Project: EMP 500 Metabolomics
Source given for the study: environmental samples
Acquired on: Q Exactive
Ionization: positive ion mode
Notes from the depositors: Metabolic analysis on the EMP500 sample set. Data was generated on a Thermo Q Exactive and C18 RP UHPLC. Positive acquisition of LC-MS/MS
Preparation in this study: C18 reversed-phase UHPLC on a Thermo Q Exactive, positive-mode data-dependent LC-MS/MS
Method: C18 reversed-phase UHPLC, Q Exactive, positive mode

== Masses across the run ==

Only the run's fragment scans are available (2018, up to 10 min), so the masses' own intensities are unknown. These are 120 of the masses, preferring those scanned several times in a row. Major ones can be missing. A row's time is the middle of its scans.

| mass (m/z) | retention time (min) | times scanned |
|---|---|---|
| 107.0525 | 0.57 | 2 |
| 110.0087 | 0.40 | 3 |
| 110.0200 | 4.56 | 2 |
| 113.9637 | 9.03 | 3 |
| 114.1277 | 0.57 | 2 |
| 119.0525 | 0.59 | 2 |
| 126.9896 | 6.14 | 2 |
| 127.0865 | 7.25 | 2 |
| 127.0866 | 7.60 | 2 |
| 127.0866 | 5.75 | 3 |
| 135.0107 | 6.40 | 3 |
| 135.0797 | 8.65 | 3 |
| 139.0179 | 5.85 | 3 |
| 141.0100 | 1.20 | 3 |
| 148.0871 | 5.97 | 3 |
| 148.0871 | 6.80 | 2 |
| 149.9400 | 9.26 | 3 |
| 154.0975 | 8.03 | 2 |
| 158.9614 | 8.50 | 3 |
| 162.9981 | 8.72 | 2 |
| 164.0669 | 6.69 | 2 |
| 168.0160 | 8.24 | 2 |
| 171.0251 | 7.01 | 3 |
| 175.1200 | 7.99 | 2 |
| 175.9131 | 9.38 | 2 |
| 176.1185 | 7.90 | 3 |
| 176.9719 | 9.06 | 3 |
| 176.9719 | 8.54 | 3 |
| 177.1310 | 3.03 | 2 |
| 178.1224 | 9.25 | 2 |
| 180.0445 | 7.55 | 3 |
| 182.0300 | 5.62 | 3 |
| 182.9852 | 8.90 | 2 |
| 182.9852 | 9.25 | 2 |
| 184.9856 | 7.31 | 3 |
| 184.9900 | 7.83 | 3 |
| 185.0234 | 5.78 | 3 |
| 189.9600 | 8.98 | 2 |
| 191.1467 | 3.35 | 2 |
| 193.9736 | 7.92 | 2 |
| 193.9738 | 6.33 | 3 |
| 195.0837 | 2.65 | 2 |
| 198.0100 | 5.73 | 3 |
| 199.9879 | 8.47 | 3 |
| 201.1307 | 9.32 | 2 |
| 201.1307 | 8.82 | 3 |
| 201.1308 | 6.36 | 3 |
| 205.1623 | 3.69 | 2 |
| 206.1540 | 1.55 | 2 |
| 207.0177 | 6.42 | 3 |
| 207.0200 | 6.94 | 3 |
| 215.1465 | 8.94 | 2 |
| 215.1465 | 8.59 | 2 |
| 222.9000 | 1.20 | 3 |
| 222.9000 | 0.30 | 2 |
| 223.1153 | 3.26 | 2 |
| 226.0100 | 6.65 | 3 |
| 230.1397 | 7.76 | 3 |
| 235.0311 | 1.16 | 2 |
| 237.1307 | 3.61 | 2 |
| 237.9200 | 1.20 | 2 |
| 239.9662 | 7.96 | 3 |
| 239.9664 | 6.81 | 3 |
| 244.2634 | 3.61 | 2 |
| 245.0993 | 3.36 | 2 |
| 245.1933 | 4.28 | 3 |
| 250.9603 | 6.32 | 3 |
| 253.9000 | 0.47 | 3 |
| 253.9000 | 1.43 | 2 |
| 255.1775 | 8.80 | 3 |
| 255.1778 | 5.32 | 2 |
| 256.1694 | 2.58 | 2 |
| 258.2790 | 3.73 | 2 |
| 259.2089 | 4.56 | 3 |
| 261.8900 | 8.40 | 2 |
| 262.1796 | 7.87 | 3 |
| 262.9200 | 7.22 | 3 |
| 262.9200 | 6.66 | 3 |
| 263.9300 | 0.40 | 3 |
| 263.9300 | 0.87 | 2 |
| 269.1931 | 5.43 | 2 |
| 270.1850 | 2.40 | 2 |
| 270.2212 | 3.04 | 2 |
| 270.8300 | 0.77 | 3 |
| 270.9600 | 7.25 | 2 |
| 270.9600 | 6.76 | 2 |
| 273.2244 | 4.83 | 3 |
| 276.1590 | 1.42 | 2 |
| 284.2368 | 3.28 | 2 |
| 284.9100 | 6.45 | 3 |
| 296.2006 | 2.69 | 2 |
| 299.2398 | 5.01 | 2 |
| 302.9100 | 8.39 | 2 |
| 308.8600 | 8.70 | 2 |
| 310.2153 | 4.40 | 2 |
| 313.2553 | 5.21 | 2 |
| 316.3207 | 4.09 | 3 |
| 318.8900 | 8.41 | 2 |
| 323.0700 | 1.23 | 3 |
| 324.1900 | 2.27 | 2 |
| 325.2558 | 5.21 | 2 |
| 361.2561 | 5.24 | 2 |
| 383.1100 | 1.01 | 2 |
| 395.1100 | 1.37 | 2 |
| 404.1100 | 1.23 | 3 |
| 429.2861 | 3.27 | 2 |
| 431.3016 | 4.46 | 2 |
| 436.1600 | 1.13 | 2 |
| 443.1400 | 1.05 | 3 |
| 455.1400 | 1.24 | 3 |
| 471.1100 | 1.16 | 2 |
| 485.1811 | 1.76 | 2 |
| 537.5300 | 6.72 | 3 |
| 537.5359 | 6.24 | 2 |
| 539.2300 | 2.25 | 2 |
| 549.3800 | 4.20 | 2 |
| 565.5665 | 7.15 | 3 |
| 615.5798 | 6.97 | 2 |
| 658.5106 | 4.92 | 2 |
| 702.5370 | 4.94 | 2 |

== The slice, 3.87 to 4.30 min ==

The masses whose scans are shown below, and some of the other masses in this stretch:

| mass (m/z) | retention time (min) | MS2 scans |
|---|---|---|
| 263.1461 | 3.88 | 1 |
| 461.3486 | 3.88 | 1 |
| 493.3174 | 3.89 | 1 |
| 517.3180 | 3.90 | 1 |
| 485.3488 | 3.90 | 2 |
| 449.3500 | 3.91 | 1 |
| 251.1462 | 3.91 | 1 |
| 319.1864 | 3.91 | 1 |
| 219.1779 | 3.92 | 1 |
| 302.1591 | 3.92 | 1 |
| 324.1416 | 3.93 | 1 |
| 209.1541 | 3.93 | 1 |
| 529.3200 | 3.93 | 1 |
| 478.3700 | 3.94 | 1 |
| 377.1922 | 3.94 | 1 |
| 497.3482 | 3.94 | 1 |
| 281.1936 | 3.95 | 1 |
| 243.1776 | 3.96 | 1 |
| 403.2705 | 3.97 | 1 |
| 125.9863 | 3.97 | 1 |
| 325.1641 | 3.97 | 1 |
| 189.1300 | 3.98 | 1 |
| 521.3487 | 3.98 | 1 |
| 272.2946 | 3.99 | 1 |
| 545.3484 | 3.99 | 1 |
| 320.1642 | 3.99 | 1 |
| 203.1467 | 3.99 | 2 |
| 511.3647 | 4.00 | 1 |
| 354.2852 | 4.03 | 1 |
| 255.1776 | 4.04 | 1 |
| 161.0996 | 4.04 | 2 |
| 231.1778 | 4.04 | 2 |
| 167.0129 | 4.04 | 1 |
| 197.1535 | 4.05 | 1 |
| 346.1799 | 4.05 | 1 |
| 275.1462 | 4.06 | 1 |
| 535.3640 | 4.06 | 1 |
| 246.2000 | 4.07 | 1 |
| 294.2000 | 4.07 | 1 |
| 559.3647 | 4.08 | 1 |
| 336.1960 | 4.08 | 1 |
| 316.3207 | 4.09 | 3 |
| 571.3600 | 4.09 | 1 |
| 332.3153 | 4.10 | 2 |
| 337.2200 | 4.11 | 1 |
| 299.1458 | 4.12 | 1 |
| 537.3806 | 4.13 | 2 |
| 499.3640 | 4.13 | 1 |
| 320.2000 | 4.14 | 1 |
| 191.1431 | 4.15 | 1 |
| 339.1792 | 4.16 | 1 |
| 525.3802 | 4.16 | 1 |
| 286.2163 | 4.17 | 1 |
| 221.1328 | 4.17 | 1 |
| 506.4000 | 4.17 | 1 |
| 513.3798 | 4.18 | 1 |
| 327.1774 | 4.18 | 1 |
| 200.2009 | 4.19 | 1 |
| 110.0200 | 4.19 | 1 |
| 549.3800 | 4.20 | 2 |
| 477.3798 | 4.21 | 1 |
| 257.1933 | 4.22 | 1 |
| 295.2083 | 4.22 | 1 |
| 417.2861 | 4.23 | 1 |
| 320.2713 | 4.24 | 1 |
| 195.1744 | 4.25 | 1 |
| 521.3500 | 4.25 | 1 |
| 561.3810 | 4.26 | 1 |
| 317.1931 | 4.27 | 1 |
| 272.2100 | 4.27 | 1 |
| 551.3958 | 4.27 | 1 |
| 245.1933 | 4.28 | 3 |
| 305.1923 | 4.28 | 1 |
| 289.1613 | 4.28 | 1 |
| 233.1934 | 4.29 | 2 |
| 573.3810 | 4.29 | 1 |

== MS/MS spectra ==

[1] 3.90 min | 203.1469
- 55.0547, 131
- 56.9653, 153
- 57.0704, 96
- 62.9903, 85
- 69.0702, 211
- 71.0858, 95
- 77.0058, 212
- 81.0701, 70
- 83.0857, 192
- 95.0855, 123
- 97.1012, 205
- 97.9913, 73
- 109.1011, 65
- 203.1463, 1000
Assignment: Ion C11H23OS+, likely [M+H]+ of C11H22OS; structure open. Estimated probability 0.73.
Peak assignments:
- 55.0547 C4H7+ loss of C7H16OS
- 57.0704 C4H9+ loss of C7H14OS
- 62.9903 CH3OS+ loss of C10H20
- 69.0702 C5H9+ loss of C6H14OS
- 71.0858 C5H11+ loss of C6H12OS
- 77.0058 C2H5OS+ loss of C9H18
- 81.0701 C6H9+
- 83.0857 C6H11+ loss of C5H12OS
- 95.0855 C7H11+
- 97.1012 C7H13+ loss of C4H10OS
- 109.1011 C8H13+
- 203.1463 C11H23OS+ precursor

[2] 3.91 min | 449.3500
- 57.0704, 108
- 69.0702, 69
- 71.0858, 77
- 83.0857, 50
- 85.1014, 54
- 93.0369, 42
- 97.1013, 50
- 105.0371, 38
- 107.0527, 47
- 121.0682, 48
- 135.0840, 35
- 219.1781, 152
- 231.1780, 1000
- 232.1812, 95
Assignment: Fragments with one fitting formula: 97.1013 C7H13+, 85.1014 C6H13+, 83.0857 C6H11+, 71.0858 C5H11+, 69.0702 C5H9+, 57.0704 C4H9+.

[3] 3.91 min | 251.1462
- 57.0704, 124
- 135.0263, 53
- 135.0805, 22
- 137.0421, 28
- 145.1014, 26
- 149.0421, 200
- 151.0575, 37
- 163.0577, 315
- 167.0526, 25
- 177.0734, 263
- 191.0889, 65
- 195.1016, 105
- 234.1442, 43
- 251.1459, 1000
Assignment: Ion C15H23OS+, likely [M+H]+ of C15H22OS; structure open. Estimated probability 0.74.
Peak assignments:
- 57.0704 C4H9+ loss of C11H14OS
- 135.0263 C8H7S+ loss of C7H16O
- 135.0805 C9H11O+ loss of C6H12S
- 137.0421 C8H9S+ loss of C7H14O
- 145.1014 C11H13+ loss of C4H10OS
- 149.0421 C9H9S+ loss of C6H14O
- 151.0575 C9H11S+ loss of C6H12O
- 163.0577 C10H11S+ loss of C5H12O
- 167.0526 C9H11OS+ loss of C6H12
- 177.0734 C11H13S+ loss of C4H10O
- 191.0889 C12H15S+ loss of C3H8O
- 234.1442 C15H22S+•
- 251.1459 C15H23OS+ precursor

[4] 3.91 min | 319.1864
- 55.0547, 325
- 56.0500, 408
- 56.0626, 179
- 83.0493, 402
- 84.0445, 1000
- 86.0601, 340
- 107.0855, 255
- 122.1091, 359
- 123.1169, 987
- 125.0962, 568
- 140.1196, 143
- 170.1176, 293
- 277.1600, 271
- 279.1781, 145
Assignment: Ion C14H27N2O6+, likely [M+NH4]+ of C14H23NO6; structure open. This ion alone may not settle the call. Estimated probability 0.72.
Peak assignments:
- 55.0547 C4H7+
- 56.0500 C3H6N+
- 83.0493 C5H7O+
- 84.0445 C4H6NO+
- 86.0601 C4H8NO+
- 107.0855 C8H11+
- 123.1169 C9H15+ loss of C5H12N2O6
- 125.0962 C8H13O+ loss of C6H14N2O5
- 170.1176 C9H16NO2+ loss of C5H11NO4

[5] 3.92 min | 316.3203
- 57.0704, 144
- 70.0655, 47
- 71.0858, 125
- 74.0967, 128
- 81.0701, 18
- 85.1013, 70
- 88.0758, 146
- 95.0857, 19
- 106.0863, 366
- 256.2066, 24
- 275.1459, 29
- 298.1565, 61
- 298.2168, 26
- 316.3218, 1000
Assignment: Composition C19H42NO2+; not identified further. Estimated probability 1.00. Likely class: Fatty Acyls.
Peak assignments:
- 57.0704 C4H9+
- 71.0858 C5H11+
- 81.0701 C6H9+
- 85.1013 C6H13+
- 95.0857 C7H11+
- 316.3218 C19H42NO2+ precursor

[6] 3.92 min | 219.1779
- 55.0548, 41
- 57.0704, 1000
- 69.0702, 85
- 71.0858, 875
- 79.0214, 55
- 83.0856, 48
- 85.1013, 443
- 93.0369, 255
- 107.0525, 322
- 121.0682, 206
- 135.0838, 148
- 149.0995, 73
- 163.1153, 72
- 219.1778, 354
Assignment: Ion C12H27OS+, likely [M+H]+ of C12H26OS; structure open. Estimated probability 0.98.
Peak assignments:
- 55.0548 C4H7+
- 57.0704 C4H9+ loss of C8H18OS
- 69.0702 C5H9+
- 71.0858 C5H11+ loss of C7H16OS
- 79.0214 C2H7OS+ loss of C10H20
- 83.0856 C6H11+
- 85.1013 C6H13+ loss of C6H14OS
- 93.0369 C3H9OS+ loss of C9H18
- 107.0525 C4H11OS+ loss of C8H16
- 121.0682 C5H13OS+ loss of C7H14
- 135.0838 C6H15OS+ loss of C6H12
- 149.0995 C7H17OS+ loss of C5H10
- 163.1153 C8H19OS+ loss of C4H8
- 219.1778 C12H27OS+ precursor

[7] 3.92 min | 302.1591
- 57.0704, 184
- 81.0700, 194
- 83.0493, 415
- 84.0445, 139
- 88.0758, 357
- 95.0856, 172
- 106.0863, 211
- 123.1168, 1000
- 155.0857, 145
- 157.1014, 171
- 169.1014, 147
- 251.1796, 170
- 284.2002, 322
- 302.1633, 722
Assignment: Elutes with scan 4, and the two masses fit one molecule, C14H23NO6, as [M+NH4]+ there and [M+H]+ here. The ion is then C14H24NO6+.
Peak assignments:
- 57.0704 C4H9+
- 81.0700 C6H9+
- 83.0493 C5H7O+
- 84.0445 C4H6NO+
- 88.0758 C4H10NO+
- 95.0856 C7H11+
- 106.0863 C4H12NO2+ loss of C10H12O4
- 123.1168 C9H15+ loss of C5H9NO6
- 155.0857 C12H11+
- 157.1014 C12H13+
- 169.1014 C13H13+
- 302.1633 C14H24NO6+ precursor

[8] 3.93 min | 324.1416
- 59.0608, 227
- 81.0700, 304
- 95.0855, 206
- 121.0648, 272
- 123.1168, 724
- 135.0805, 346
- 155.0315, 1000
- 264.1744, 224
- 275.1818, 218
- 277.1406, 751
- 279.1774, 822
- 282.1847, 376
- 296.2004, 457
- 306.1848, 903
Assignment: Elutes with scan 4, and the two masses fit one molecule, C14H23NO6, as [M+NH4]+ there and [M+Na]+ here. That would make the ion C14H23NNaO6+.
Peak assignments:
- 81.0700 C6H9+
- 95.0855 C7H11+
- 121.0648 C8H9O+
- 123.1168 C9H15+
- 135.0805 C9H11O+ loss of C5H12NNaO5
- 155.0315 C5H8NaO4+ loss of C9H15NO2

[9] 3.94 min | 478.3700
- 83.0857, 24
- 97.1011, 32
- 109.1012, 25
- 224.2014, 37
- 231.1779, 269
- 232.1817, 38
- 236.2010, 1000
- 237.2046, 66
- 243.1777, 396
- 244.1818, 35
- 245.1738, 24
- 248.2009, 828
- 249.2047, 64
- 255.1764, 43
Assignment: Formula candidates: C29H52NO2S+ 0.10.

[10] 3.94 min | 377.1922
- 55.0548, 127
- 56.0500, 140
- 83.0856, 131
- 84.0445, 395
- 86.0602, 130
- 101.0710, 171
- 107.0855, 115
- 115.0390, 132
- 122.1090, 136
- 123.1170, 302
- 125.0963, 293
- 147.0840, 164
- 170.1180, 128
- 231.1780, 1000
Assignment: Ion formula probably C19H30NaO6+. A better scan would help confirm this.

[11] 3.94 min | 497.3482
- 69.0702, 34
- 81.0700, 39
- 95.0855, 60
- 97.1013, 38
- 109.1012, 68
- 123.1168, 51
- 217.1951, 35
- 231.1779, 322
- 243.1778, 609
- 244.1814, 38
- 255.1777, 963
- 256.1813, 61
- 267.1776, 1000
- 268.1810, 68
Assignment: Fragments with one fitting formula: 123.1168 C9H15+, 109.1012 C8H13+, 95.0855 C7H11+.

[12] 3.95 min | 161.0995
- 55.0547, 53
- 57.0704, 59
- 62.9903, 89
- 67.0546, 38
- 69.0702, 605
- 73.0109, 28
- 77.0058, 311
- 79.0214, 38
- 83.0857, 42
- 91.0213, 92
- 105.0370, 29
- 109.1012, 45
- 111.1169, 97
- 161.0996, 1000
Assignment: Ion C8H17OS+, likely [M+H]+ of C8H16OS; structure open. Estimated probability 0.85.
Possible structures for C8H16OS [M+H]+ (probability):
- 1-sulfinyloctane, CCCCCCCC=S=O 0.22
- 3-butyl-1-oxido-2,3,4,5-tetrahydrothiophen-1-ium, CCCCC1CC[S+]([O-])C1 0.04
- 2,4,6-trimethylthiane 1-oxide, CC1CC(C)S(=O)C(C)C1 0.04
- none of these 0.70
Peak assignments:
- 55.0547 C4H7+ loss of C4H10OS
- 57.0704 C4H9+ loss of C4H8OS
- 62.9903 CH3OS+ loss of C7H14
- 67.0546 C5H7+
- 69.0702 C5H9+ loss of C3H8OS
- 73.0109 C3H5S+ loss of C5H12O
- 77.0058 C2H5OS+ loss of C6H12
- 79.0214 C2H7OS+ loss of C6H10
- 83.0857 C6H11+ loss of C2H6OS
- 91.0213 C3H7OS+ loss of C5H10
- 105.0370 C4H9OS+ loss of C4H8
- 109.1012 C8H13+
- 111.1169 C8H15+ loss of H2OS
- 161.0996 C8H17OS+ precursor

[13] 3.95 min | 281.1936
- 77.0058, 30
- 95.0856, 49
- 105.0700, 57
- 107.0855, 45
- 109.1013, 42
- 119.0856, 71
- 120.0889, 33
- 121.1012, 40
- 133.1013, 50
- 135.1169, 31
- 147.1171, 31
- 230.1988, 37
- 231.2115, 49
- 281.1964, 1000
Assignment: Fragments with one fitting formula: 147.1171 C11H15+, 135.1169 C10H15+, 133.1013 C10H13+, 121.1012 C9H13+, 119.0856 C9H11+, 109.1013 C8H13+, 107.0855 C8H11+, 105.0700 C8H9+, 95.0856 C7H11+. Formula candidates: C17H29OS+ 0.11.

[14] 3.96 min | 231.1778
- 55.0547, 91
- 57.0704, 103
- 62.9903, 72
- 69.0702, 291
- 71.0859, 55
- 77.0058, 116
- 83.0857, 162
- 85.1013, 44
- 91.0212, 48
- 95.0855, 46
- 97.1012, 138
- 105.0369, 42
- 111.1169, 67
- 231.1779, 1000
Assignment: Ion formula probably C13H27OS+. Estimated probability 0.76.
Peak assignments:
- 55.0547 C4H7+ loss of C9H20OS
- 57.0704 C4H9+ loss of C9H18OS
- 62.9903 CH3OS+ loss of C12H24
- 69.0702 C5H9+ loss of C8H18OS
- 71.0859 C5H11+ loss of C8H16OS
- 77.0058 C2H5OS+ loss of C11H22
- 83.0857 C6H11+ loss of C7H16OS
- 85.1013 C6H13+ loss of C7H14OS
- 91.0212 C3H7OS+ loss of C10H20
- 95.0855 C7H11+
- 97.1012 C7H13+ loss of C6H14OS
- 105.0369 C4H9OS+ loss of C9H18
- 111.1169 C8H15+ loss of C5H12OS
- 231.1779 C13H27OS+ precursor

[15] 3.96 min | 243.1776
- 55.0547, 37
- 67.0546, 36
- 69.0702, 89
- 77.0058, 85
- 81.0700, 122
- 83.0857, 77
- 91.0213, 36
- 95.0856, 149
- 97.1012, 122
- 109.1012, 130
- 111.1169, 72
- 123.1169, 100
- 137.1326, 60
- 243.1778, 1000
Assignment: Ion formula probably C14H27OS+. A better scan would help confirm this. Estimated probability 0.88.
Peak assignments:
- 55.0547 C4H7+ loss of C10H20OS
- 67.0546 C5H7+ loss of C9H20OS
- 69.0702 C5H9+ loss of C9H18OS
- 77.0058 C2H5OS+ loss of C12H22
- 81.0700 C6H9+ loss of C8H18OS
- 83.0857 C6H11+ loss of C8H16OS
- 91.0213 C3H7OS+ loss of C11H20
- 95.0856 C7H11+ loss of C7H16OS
- 97.1012 C7H13+ loss of C7H14OS
- 109.1012 C8H13+ loss of C6H14OS
- 111.1169 C8H15+ loss of C6H12OS
- 123.1169 C9H15+ loss of C5H12OS
- 137.1326 C10H17+ loss of C4H10OS
- 243.1778 C14H27OS+ precursor

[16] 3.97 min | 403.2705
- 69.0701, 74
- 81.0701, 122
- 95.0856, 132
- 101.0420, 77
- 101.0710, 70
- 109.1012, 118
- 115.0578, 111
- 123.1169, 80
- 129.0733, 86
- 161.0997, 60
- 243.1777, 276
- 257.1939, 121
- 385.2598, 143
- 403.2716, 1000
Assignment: Mass differences fit H2O to 385.2598. Formula candidates: C22H43O2S2+ 0.74. If right, neutral C22H42O2S2, [M+H]+. If C22H43O2S2+: fragments: 385.2598 C22H41OS2+, 257.1939 C15H29OS+, 243.1777 C14H27OS+, 161.0997 C8H17OS+, 129.0733 C7H13S+, 123.1169 C9H15+, 115.0578 C6H11S+, 109.1012 C8H13+, 101.0420 C5H9S+, 95.0856 C7H11+, 81.0701 C6H9+, 69.0701 C5H9+.

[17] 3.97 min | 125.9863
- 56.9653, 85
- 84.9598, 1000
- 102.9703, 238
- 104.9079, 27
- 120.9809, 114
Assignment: Reads as calcium adduct ion (CaC3H4NO2+). Estimated probability 0.65.

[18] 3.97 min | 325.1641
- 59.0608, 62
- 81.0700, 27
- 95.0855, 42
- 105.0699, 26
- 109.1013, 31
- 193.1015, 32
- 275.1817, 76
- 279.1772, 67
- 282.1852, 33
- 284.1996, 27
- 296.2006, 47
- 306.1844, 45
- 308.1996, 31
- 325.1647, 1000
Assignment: Fragments with one fitting formula: 109.1013 C8H13+, 105.0699 C8H9+, 95.0855 C7H11+, 81.0700 C6H9+, 59.0608 C2H7N2+.

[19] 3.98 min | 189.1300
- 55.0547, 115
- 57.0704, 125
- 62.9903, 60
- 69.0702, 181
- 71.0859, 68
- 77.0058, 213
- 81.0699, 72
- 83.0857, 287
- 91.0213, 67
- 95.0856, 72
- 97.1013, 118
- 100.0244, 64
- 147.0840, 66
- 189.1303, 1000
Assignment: Mass differences fit C3H6 to 147.0840. Fragments with one fitting formula: 97.1013 C7H13+, 83.0857 C6H11+, 71.0859 C5H11+, 69.0702 C5H9+, 57.0704 C4H9+, 55.0547 C4H7+.

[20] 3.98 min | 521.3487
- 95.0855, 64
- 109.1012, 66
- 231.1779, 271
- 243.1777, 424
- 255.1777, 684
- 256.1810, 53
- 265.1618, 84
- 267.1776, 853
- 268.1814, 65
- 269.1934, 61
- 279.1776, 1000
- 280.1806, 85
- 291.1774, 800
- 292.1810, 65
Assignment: Fragments with one fitting formula: 109.1012 C8H13+, 95.0855 C7H11+.

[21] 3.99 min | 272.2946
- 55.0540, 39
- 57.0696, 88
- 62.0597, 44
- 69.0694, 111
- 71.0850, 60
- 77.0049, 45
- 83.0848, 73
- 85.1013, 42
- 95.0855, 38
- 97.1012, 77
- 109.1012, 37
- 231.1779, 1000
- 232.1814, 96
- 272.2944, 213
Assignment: Ion formula probably C17H38NO+. Some main peaks are unassigned, so the spectrum may be mixed.

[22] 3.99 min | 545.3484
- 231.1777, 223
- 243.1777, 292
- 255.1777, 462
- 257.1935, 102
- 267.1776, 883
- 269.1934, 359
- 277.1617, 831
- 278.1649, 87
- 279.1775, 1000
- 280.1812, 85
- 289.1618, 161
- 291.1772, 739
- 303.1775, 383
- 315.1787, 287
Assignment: Formula candidates: C33H53O2S2+ 0.53. If C33H53O2S2+: assigned product ions: 315.1787 C20H27OS+, 303.1775 C19H27OS+, 291.1772 C18H27OS+, 289.1618 C18H25OS+, 279.1775 C17H27OS+, 277.1617 C17H25OS+, 269.1934 C16H29OS+, 267.1776 C16H27OS+, 257.1935 C15H29OS+, 255.1777 C15H27OS+, 243.1777 C14H27OS+, 231.1777 C13H27OS+.

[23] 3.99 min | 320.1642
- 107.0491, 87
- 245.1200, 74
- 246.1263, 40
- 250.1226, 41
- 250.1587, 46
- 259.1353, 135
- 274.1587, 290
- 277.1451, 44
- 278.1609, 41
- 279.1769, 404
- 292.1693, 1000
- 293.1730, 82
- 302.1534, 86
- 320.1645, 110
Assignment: Mass differences fit CO to 292.1693, CH2O2 to 274.1587. Fragments with one fitting formula: 107.0491 C7H7O+.

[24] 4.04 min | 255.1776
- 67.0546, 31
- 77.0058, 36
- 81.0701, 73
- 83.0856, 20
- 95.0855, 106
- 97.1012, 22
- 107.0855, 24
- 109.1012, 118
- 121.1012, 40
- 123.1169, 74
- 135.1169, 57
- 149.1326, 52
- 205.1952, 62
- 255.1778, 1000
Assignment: Ion formula probably C15H27OS+. Estimated probability 0.76.
Peak assignments:
- 67.0546 C5H7+ loss of C10H20OS
- 77.0058 C2H5OS+ loss of C13H22
- 81.0701 C6H9+ loss of C9H18OS
- 83.0856 C6H11+ loss of C9H16OS
- 95.0855 C7H11+ loss of C8H16OS
- 97.1012 C7H13+ loss of C8H14OS
- 107.0855 C8H11+ loss of C7H16OS
- 109.1012 C8H13+ loss of C7H14OS
- 121.1012 C9H13+ loss of C6H14OS
- 123.1169 C9H15+ loss of C6H12OS
- 135.1169 C10H15+ loss of C5H12OS
- 149.1326 C11H17+ loss of C4H10OS
- 205.1952 C15H25+ loss of H2OS
- 255.1778 C15H27OS+ precursor

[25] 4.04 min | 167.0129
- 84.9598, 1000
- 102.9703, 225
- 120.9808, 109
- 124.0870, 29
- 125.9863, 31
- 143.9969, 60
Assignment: Reads as inorganic or metal-containing ion. Estimated probability 0.80.

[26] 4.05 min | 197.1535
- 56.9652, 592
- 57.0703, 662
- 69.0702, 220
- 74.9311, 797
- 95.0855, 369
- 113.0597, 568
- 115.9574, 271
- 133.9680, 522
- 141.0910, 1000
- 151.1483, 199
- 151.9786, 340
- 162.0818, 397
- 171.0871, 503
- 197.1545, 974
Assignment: Ion C12H21O2+, likely [M+H]+ of C12H20O2; structure open. Estimated probability 0.85.
Peak assignments:
- 57.0703 C4H9+ loss of C8H12O2
- 69.0702 C5H9+ loss of C7H12O2
- 95.0855 C7H11+ loss of C5H10O2
- 113.0597 C6H9O2+ loss of C6H12
- 141.0910 C8H13O2+ loss of C4H8
- 151.1483 C11H19+ loss of CH2O2
- 197.1545 C12H21O2+ precursor

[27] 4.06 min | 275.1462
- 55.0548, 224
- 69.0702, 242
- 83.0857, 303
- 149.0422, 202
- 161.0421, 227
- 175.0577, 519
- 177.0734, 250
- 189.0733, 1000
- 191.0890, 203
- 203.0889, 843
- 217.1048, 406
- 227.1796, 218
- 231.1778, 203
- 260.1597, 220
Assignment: Fragments with one fitting formula: 83.0857 C6H11+, 69.0702 C5H9+, 55.0548 C4H7+. Formula candidates: C17H23OS+ 0.38.

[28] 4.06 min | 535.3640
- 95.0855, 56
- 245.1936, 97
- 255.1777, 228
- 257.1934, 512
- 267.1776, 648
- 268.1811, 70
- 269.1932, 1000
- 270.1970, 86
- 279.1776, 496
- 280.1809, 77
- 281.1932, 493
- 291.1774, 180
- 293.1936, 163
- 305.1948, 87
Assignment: Fragments with one fitting formula: 95.0855 C7H11+.

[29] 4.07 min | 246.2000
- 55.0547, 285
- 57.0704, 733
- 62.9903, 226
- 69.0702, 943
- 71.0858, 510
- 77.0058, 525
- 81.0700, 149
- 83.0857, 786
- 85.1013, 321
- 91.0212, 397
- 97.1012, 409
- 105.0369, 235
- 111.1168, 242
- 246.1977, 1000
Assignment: Fragments with one fitting formula: 111.1168 C8H15+, 97.1012 C7H13+, 85.1013 C6H13+, 83.0857 C6H11+, 71.0858 C5H11+, 69.0702 C5H9+, 57.0704 C4H9+, 55.0547 C4H7+. Formula candidates: C12H28N3S+ 0.11.

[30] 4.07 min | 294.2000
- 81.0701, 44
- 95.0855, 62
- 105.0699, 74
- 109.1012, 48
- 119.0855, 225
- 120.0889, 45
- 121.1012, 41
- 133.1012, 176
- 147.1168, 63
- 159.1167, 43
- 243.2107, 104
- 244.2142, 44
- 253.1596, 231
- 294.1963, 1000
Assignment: Fragments with one fitting formula: 159.1167 C12H15+, 147.1168 C11H15+, 133.1012 C10H13+, 121.1012 C9H13+, 119.0855 C9H11+, 109.1012 C8H13+, 105.0699 C8H9+, 95.0855 C7H11+, 81.0701 C6H9+.

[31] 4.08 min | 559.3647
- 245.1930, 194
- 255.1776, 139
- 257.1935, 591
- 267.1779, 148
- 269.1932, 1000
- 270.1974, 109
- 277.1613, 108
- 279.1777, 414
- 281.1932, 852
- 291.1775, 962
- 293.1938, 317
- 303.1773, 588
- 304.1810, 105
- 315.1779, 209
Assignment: Unknown.

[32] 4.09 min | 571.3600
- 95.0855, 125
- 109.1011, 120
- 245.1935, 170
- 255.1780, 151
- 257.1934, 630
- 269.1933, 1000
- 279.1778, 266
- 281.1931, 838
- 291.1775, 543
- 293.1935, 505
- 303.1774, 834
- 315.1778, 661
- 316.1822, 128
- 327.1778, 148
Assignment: Fragments with one fitting formula: 109.1011 C8H13+, 95.0855 C7H11+.

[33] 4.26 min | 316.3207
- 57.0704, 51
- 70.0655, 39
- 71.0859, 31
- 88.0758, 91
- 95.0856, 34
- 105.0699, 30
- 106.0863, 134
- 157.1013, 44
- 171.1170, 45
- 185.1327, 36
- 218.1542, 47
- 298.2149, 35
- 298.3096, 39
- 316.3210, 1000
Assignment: Ion C19H42NO2+, likely [M+H]+ of C19H41NO2; structure open.

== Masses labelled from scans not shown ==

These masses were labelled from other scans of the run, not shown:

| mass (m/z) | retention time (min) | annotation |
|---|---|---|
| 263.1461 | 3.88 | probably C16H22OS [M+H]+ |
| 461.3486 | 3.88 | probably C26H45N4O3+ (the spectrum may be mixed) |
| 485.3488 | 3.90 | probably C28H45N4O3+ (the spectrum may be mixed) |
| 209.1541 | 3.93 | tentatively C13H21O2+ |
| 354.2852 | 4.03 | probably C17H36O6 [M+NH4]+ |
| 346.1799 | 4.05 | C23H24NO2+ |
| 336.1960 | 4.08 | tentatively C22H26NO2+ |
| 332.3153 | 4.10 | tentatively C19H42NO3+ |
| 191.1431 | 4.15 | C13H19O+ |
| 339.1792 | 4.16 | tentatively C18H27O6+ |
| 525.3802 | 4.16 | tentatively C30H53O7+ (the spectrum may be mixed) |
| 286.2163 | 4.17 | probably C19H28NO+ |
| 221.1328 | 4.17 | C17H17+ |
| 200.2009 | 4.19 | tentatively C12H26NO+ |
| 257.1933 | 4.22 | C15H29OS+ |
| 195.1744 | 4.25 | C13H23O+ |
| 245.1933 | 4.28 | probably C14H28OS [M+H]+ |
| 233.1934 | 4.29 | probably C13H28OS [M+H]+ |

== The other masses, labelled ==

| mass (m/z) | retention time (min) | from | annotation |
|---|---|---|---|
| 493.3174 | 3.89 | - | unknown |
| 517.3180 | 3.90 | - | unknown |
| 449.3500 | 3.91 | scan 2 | unknown |
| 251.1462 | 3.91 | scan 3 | probably C15H22OS [M+H]+ |
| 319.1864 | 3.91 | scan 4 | probably C14H23NO6 [M+NH4]+ |
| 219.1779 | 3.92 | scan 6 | probably C12H26OS [M+H]+ |
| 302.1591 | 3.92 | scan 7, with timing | probably [M+H]+ of the molecule that gives 319.1864 (C14H23NO6) |
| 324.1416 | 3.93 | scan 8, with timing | probably [M+Na]+ of the molecule that gives 319.1864 (C14H23NO6) |
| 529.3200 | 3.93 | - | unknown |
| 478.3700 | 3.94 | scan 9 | unknown |
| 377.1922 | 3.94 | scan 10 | tentatively C19H30NaO6+ |
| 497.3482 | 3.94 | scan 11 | unknown |
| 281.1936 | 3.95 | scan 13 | unknown |
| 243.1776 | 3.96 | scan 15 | tentatively C14H27OS+ |
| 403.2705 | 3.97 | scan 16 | unknown |
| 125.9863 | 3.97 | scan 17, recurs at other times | probably a calcium adduct ion (perhaps background, or a peak's tail) |
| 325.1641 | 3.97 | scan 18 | unknown |
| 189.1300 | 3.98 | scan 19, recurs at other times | unknown (perhaps background, or a peak's tail) |
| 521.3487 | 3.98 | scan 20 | unknown |
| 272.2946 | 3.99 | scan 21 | tentatively C17H38NO+ (the spectrum may be mixed) |
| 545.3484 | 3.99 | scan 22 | unknown |
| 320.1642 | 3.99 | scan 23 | unknown |
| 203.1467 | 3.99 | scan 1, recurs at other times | probably C11H22OS [M+H]+ (perhaps background, or a peak's tail) |
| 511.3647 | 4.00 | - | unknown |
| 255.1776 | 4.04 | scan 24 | tentatively C15H27OS+ |
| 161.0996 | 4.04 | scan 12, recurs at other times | probably C8H16OS [M+H]+ (perhaps background, or a peak's tail) |
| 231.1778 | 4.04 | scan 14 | tentatively C13H27OS+ |
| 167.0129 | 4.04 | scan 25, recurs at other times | probably an inorganic or metal-containing ion (perhaps background, or a peak's tail) |
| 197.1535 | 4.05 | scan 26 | probably C12H20O2 [M+H]+ |
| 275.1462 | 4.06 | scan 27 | unknown |
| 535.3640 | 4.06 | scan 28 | unknown |
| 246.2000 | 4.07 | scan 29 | unknown |
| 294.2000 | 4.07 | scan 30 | unknown |
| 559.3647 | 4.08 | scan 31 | unknown |
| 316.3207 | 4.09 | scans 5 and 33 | probably C19H41NO2 [M+H]+ |
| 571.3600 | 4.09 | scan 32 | unknown |
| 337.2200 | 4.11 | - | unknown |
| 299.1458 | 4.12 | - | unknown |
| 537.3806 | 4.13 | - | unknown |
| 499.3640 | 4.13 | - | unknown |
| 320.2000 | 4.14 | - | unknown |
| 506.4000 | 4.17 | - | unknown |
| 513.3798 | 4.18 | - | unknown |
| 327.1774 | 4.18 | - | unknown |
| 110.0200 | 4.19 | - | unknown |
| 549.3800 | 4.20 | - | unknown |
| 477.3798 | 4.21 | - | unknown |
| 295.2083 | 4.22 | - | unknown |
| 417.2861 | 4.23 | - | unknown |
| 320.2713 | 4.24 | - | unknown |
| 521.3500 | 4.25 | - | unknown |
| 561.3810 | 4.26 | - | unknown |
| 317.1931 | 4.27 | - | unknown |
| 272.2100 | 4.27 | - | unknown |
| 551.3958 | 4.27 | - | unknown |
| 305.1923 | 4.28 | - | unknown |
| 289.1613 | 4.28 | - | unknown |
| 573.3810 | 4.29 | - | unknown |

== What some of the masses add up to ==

- At 3.91 min, 3 masses probably come from one molecule, C14H23NO6: 319.1864 [M+NH4]+, 302.1591 [M+H]+ and 324.1416 [M+Na]+.